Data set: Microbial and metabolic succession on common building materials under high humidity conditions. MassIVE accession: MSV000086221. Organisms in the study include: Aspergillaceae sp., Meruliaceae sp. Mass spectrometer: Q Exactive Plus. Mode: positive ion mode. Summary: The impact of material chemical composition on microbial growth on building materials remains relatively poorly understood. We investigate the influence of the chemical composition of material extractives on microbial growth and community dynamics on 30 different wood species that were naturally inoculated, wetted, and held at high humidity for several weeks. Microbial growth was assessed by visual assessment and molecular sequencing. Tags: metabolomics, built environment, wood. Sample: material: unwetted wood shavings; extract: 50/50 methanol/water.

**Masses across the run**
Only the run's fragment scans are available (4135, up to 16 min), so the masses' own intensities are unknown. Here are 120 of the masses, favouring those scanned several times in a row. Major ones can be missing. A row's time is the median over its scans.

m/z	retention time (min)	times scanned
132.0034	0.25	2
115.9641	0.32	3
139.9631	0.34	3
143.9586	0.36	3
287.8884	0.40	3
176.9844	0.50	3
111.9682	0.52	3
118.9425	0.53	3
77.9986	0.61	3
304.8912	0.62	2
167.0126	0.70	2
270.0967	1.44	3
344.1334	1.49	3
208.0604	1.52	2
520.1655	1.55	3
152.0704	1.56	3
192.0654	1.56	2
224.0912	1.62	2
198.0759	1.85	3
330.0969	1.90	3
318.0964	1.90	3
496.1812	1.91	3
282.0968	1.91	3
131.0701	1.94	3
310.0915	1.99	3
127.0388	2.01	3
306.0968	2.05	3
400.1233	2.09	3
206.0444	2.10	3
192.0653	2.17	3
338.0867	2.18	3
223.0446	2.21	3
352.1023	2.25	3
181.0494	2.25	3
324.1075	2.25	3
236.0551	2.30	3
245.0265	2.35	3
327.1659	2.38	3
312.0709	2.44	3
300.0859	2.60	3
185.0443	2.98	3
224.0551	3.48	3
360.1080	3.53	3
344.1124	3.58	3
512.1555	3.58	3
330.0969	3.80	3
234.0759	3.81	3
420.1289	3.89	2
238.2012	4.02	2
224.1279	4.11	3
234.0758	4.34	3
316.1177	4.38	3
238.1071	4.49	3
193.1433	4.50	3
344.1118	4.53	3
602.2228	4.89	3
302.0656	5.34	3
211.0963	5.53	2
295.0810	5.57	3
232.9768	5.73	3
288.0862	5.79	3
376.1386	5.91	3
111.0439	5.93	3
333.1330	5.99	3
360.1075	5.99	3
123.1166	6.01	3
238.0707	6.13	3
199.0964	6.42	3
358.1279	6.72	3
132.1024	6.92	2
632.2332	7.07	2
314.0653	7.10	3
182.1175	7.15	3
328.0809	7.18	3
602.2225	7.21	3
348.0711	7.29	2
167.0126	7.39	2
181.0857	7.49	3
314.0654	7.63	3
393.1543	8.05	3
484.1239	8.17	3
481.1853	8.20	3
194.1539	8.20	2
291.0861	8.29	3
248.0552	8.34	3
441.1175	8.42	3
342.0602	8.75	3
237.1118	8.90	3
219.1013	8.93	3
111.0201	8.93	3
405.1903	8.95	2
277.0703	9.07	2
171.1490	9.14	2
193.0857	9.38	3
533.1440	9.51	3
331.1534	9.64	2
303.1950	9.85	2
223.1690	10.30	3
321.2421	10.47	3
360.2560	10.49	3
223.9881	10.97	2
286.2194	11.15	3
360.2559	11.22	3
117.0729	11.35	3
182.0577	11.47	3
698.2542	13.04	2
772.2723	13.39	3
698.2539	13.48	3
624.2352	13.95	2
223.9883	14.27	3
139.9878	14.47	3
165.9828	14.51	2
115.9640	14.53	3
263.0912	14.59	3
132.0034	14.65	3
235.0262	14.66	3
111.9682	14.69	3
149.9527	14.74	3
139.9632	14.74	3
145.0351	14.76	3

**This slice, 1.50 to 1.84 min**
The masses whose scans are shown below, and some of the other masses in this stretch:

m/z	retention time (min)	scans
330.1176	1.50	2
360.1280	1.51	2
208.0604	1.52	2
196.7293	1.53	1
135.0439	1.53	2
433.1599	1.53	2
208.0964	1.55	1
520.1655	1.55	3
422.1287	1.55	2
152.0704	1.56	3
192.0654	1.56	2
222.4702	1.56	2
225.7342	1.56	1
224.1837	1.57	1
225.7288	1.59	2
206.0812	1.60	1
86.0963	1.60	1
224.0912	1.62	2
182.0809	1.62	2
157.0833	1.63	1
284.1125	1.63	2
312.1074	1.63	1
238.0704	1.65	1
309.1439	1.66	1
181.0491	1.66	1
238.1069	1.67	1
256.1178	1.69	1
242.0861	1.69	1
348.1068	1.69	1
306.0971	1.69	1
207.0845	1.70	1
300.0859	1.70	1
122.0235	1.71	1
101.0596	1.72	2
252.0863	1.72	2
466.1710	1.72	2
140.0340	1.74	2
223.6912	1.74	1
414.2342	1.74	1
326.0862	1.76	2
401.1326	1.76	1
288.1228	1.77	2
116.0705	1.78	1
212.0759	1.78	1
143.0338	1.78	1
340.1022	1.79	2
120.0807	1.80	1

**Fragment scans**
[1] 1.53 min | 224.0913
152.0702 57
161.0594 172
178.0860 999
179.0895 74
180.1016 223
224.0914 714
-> Composition C11H14NO4+; not identified further.
Annotated peaks: 224.0914: C11H14NO4+ (precursor); 180.1016: C10H14NO2+ (CO2 lost); 178.0860: C10H12NO2+ (CH2O2 lost); 161.0594: C10H9O2+ (CH5NO2 lost); 152.0702: C8H10NO2+ (C3H4O2 lost)

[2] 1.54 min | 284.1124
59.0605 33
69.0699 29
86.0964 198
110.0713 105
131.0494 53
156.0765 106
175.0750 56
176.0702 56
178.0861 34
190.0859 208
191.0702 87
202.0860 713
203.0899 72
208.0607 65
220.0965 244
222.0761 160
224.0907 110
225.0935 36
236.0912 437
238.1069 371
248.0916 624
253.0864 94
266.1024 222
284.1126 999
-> Composition C13H18NO6+; not identified further.
Annotated peaks: 284.1126: C13H18NO6+ (precursor); 266.1024: C13H16NO5+ (H2O lost); 248.0916: C13H14NO4+ (2 H2O lost); 238.1069: C12H16NO4+ (CH2O2 lost); 236.0912: C12H14NO4+ (CH4O2 lost); 224.0907: C11H14NO4+ (C2H4O2 lost); 222.0761: C11H12NO4+ (C2H6O2 lost); 220.0965: C12H14NO3+ (CH2O2 + H2O lost); 208.0607: C10H10NO4+ (C3H8O2 lost); 202.0860: C12H12NO2+; 191.0702: C11H11O3+ (C2H7NO3 lost); 190.0859: C11H12NO2+ (C2H6O4 lost); 178.0861: C10H12NO2+; 176.0702: C10H10NO2+; 175.0750: C11H11O2+; 131.0494: C9H7O+; 86.0964: C5H12N+; 69.0699: C5H9+

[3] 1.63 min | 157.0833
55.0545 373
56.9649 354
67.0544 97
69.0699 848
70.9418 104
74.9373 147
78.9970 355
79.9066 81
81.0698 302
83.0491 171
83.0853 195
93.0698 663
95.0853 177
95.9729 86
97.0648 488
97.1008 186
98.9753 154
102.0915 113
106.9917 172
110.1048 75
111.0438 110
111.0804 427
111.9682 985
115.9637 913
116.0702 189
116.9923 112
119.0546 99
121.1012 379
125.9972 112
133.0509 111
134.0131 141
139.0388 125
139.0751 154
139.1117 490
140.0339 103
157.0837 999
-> Tentative composition C6H14NaO3+. Much of the strong signal is not assigned to this ion.

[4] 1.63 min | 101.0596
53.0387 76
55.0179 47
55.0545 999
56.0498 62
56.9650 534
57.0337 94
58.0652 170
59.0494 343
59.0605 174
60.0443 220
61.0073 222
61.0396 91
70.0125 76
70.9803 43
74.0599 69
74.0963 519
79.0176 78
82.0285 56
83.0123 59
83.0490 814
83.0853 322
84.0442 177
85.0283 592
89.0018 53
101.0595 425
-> Composition C5H9O2+; not identified further. May be an in-source fragment.
Annotated peaks: 101.0595: C5H9O2+ (precursor); 85.0283: C4H5O2+ (CH4 lost); 83.0490: C5H7O+ (H2O lost); 59.0494: C3H7O+ (C2H2O lost); 57.0337: C3H5O+ (C2H4O lost); 55.0545: C4H7+ (CH2O2 lost); 55.0179: C3H3O+ (C2H6O lost); 53.0387: C4H5+ (CH4O2 lost)

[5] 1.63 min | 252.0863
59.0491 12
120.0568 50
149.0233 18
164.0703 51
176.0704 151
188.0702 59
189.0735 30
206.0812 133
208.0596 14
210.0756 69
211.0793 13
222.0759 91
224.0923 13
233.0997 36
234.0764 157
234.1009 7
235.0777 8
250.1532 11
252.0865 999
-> Composition C12H14NO5+; not identified further.
Annotated peaks: 252.0865: C12H14NO5+ (precursor); 234.0764: C12H12NO4+ (H2O lost); 224.0923: C11H14NO4+ (CO lost); 222.0759: C11H12NO4+ (CH2O lost); 210.0756: C10H12NO4+ (C2H2O lost); 208.0596: C10H10NO4+ (C2H4O lost); 206.0812: C11H12NO3+ (CH2O2 lost); 188.0702: C11H10NO2+ (CH2O2 + H2O lost); 176.0704: C10H10NO2+ (C2H4O3 lost); 164.0703: C9H10NO2+ (C3H4O3 lost); 149.0233: C8H5O3+; 120.0568: C8H8O+•; 59.0491: C3H7O+

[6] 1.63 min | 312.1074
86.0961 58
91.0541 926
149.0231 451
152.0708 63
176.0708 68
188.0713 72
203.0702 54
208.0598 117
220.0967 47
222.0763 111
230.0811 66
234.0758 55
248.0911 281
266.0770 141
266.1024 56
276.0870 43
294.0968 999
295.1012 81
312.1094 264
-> C14H18NO7+; most likely C14H17NO7 as [M+H]+. No structure assigned. Class: Carboxylic acids and derivatives.
Annotated peaks: 312.1094: C14H18NO7+ (precursor); 294.0968: C14H16NO6+ (H2O lost); 276.0870: C14H14NO5+ (2 H2O lost); 266.1024: C13H16NO5+ (CH2O2 lost); 266.0770: C13H14O6+•; 248.0911: C13H14NO4+ (CH2O2 + H2O lost); 234.0758: C12H12NO4+ (C2H6O3 lost); 230.0811: C13H12NO3+; 222.0763: C11H12NO4+ (C3H6O3 lost); 220.0967: C12H14NO3+ (C2H4O4 lost); 208.0598: C10H10NO4+; 203.0702: C12H11O3+; 188.0713: C11H10NO2+; 176.0708: C10H10NO2+; 152.0708: C8H10NO2+; 149.0231: C8H5O3+; 91.0541: C7H7+; 86.0961: C5H12N+

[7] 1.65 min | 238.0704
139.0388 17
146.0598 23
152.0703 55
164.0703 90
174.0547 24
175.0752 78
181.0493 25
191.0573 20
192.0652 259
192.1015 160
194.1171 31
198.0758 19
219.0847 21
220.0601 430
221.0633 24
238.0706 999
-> Tentative composition C11H12NO5+.
Annotated peaks: 238.0706: C11H12NO5+ (precursor); 220.0601: C11H10NO4+ (H2O lost); 192.0652: C10H10NO3+ (CH2O2 lost); 181.0493: C9H9O4+ (C2H3NO lost); 174.0547: C10H8NO2+ (CH2O2 + H2O lost); 164.0703: C9H10NO2+ (C2H2O3 lost); 152.0703: C8H10NO2+ (C3H2O3 lost); 146.0598: C9H8NO+ (C2H4O4 lost); 139.0388: C7H7O3+ (C4H5NO2 lost)

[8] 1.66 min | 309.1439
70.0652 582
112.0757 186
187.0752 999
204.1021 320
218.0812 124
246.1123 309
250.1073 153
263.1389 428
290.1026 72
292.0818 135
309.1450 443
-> Composition C15H21N2O5+; not identified further.
Annotated peaks: 309.1450: C15H21N2O5+ (precursor); 263.1389: C14H19N2O3+ (CH2O2 lost); 250.1073: C13H16NO4+ (C2H5NO lost); 246.1123: C14H16NO3+ (CH5NO2 lost); 218.0812: C12H12NO3+ (C3H9NO2 lost); 204.1021: C12H14NO2+; 187.0752: C12H11O2+; 112.0757: C6H10NO+; 70.0652: C4H8N+

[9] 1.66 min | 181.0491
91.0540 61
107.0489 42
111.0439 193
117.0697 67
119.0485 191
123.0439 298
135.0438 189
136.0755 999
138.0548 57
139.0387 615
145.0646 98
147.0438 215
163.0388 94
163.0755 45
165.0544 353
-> Composition C9H9O4+; not identified further.

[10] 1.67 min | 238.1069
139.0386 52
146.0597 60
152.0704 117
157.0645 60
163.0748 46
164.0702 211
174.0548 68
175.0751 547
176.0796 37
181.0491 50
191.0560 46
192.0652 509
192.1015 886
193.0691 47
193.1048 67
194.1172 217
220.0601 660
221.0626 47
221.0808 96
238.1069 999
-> C12H16NO4+; most likely C12H15NO4 as [M+H]+. No structure assigned.
Annotated peaks: 238.1069: C12H16NO4+ (precursor); 221.0808: C12H13O4+ (NH3 lost); 194.1172: C11H16NO2+ (CO2 lost); 192.1015: C11H14NO2+ (CH2O2 lost); 192.0652: C10H10NO3+ (C2H6O lost); 181.0491: C9H9O4+ (C3H7N lost); 175.0751: C11H11O2+ (CH5NO2 lost); 174.0548: C10H8NO2+; 164.0702: C9H10NO2+ (C3H6O2 lost); 163.0748: C10H11O2+ (C2H5NO2 lost); 157.0645: C11H9O+; 152.0704: C8H10NO2+ (C4H6O2 lost); 146.0597: C9H8NO+ (C3H8O3 lost); 139.0386: C7H7O3+ (C5H9NO lost)

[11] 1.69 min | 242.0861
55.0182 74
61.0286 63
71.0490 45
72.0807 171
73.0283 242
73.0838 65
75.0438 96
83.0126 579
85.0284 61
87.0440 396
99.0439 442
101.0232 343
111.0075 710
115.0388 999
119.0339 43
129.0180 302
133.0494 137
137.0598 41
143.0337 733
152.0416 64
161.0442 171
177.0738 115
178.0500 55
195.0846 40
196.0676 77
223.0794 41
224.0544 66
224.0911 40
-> C7H16NO8+; most likely C7H12O8 as [M+NH4]+. No structure assigned.
Annotated peaks: 161.0442: C6H9O5+; 143.0337: C6H7O4+; 133.0494: C5H9O4+; 129.0180: C5H5O4+; 119.0339: C4H7O4+; 115.0388: C5H7O3+; 111.0075: C5H3O3+; 101.0232: C4H5O3+; 99.0439: C5H7O2+; 87.0440: C4H7O2+; 85.0284: C4H5O2+; 83.0126: C4H3O2+; 75.0438: C3H7O2+; 73.0283: C3H5O2+; 71.0490: C4H7O+; 61.0286: C2H5O2+; 55.0182: C3H3O+

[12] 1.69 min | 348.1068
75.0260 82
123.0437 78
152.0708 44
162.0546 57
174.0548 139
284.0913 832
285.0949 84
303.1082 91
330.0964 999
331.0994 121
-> C17H18NO7+; most likely C17H17NO7 as [M+H]+. No structure assigned. Class: Carboxylic acids and derivatives.
Annotated peaks: 330.0964: C17H16NO6+ (H2O lost); 284.0913: C16H14NO4+ (CH2O2 + H2O lost); 174.0548: C10H8NO2+; 162.0546: C9H8NO2+; 152.0708: C8H10NO2+; 123.0437: C7H7O2+

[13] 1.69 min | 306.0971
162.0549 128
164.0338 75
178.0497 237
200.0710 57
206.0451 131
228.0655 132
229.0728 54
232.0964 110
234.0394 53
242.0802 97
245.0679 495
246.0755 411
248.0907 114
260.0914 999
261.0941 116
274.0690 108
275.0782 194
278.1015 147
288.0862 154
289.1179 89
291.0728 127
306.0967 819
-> C15H16NO6+; most likely C15H15NO6 as [M+H]+. No structure assigned.
Annotated peaks: 306.0967: C15H16NO6+ (precursor); 291.0728: C14H13NO6+•; 288.0862: C15H14NO5+ (H2O lost); 278.1015: C14H16NO5+ (CO lost); 275.0782: C14H13NO5+•; 260.0914: C14H14NO4+ (CH2O2 lost); 248.0907: C13H14NO4+ (C2H2O2 lost); 246.0755: C13H12NO4+ (C2H4O2 lost); 245.0679: C13H11NO4+•; 242.0802: C14H12NO3+ (CH2O2 + H2O lost); 234.0394: C11H8NO5+ (C4H8O lost); 232.0964: C13H14NO3+ (C2H2O3 lost); 228.0655: C13H10NO3+ (C2H6O3 lost); 206.0451: C10H8NO4+; 200.0710: C12H10NO2+; 178.0497: C9H8NO3+; 164.0338: C8H6NO3+; 162.0549: C9H8NO2+

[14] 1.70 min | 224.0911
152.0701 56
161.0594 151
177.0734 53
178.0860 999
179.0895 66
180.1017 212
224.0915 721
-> Composition C11H14NO4+; not identified further.
Annotated peaks: 224.0915: C11H14NO4+ (precursor); 180.1017: C10H14NO2+ (CO2 lost); 178.0860: C10H12NO2+ (CH2O2 lost); 161.0594: C10H9O2+ (CH5NO2 lost); 152.0701: C8H10NO2+ (C3H4O2 lost)

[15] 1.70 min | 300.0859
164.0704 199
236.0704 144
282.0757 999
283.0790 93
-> C16H14NO5+; most likely C16H13NO5 as [M+H]+. No structure assigned.
Annotated peaks: 282.0757: C16H12NO4+ (H2O lost); 236.0704: C15H10NO2+ (CH2O2 + H2O lost); 164.0704: C9H10NO2+

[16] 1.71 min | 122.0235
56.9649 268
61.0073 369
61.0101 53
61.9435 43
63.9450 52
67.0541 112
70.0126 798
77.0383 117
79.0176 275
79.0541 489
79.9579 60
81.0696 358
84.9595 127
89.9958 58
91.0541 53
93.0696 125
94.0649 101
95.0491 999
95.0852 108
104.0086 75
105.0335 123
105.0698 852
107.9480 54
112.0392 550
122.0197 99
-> Composition C6H4NO2+; not identified further. Much of the strong signal is not assigned to this ion.

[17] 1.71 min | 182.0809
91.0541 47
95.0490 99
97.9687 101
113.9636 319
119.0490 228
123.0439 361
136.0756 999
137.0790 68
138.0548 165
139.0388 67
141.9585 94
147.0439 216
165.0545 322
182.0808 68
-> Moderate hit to Tyrosine, NC(Cc1ccc(O)cc1)C(=O)O; C9H11NO3 as [M+H]+. The formula is firmer than the structure. Compound class: Carboxylic acids and derivatives.
Annotated peaks: 182.0808: C9H12NO3+ (precursor); 165.0545: C9H9O3+ (NH3 lost); 147.0439: C9H7O2+ (H2O + NH3 lost); 136.0756: C8H10NO+ (CH2O2 lost); 123.0439: C7H7O2+ (C2H5NO lost); 119.0490: C8H7O+ (CH5NO2 lost); 95.0490: C6H7O+ (C3H5NO2 lost); 91.0541: C7H7+ (C2H5NO3 lost)

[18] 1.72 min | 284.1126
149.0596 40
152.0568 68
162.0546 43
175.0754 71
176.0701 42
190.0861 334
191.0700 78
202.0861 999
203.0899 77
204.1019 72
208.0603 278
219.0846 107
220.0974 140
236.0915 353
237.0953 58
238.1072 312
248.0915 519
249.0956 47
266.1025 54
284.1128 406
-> C13H18NO6+; most likely C13H17NO6 as [M+H]+. No structure assigned.
Annotated peaks: 284.1128: C13H18NO6+ (precursor); 266.1025: C13H16NO5+ (H2O lost); 248.0915: C13H14NO4+ (2 H2O lost); 238.1072: C12H16NO4+ (CH2O2 lost); 236.0915: C12H14NO4+ (CH4O2 lost); 220.0974: C12H14NO3+ (CH2O2 + H2O lost); 208.0603: C10H10NO4+ (C3H8O2 lost); 204.1019: C12H14NO2+ (CH4O4 lost); 202.0861: C12H12NO2+; 191.0700: C11H11O3+ (C2H7NO3 lost); 190.0861: C11H12NO2+ (C2H6O4 lost); 176.0701: C10H10NO2+; 175.0754: C11H11O2+; 162.0546: C9H8NO2+; 149.0596: C9H9O2+

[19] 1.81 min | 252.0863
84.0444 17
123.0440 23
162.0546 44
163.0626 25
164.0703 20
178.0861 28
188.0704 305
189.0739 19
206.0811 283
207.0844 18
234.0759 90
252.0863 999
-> Composition C12H14NO5+; not identified further.
Annotated peaks: 252.0863: C12H14NO5+ (precursor); 234.0759: C12H12NO4+ (H2O lost); 206.0811: C11H12NO3+ (CH2O2 lost); 188.0704: C11H10NO2+ (CH2O2 + H2O lost); 178.0861: C10H12NO2+ (C2H2O3 lost); 164.0703: C9H10NO2+ (C3H4O3 lost); 162.0546: C9H8NO2+ (C3H6O3 lost); 123.0440: C7H7O2+; 84.0444: C4H6NO+

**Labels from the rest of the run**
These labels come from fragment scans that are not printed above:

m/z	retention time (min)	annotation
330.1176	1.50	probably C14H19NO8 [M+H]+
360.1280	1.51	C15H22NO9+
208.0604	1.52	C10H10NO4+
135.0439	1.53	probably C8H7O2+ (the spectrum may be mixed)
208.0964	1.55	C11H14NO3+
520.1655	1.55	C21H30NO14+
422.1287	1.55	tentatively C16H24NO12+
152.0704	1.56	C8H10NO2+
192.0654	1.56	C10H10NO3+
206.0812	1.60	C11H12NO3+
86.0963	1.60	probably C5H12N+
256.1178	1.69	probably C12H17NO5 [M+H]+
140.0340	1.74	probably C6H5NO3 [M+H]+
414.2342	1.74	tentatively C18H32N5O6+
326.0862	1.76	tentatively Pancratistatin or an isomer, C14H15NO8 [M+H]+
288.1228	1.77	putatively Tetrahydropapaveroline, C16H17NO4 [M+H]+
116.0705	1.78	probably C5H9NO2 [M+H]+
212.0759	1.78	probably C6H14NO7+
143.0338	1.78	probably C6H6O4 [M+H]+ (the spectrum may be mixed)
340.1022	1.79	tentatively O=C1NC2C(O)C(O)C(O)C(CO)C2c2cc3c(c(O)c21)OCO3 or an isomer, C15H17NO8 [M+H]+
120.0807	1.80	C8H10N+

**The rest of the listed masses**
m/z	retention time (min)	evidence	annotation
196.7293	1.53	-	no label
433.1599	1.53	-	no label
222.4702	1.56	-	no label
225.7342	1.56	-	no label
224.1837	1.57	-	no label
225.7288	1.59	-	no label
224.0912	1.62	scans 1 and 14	C11H14NO4+
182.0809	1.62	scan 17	tentatively Tyrosine or an isomer, C9H11NO3 [M+H]+
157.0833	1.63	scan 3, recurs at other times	tentatively C6H14NaO3+ (the spectrum may be mixed) (perhaps background, or a peak's tail)
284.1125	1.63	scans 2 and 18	probably C13H17NO6 [M+H]+
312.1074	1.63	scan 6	probably C14H17NO7 [M+H]+
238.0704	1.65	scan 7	tentatively C11H12NO5+
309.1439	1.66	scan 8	C15H21N2O5+
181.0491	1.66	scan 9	probably C9H9O4+
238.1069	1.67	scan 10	probably C12H15NO4 [M+H]+
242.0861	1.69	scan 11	probably C7H12O8 [M+NH4]+
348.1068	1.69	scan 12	probably C17H17NO7 [M+H]+
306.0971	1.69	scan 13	probably C15H15NO6 [M+H]+
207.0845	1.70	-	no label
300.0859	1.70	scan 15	probably C16H13NO5 [M+H]+
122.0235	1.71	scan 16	probably C6H4NO2+ (the spectrum may be mixed)
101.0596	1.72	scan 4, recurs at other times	C5H9O2+ (perhaps background, or a peak's tail)
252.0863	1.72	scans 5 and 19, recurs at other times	C12H14NO5+ (perhaps background, or a peak's tail)
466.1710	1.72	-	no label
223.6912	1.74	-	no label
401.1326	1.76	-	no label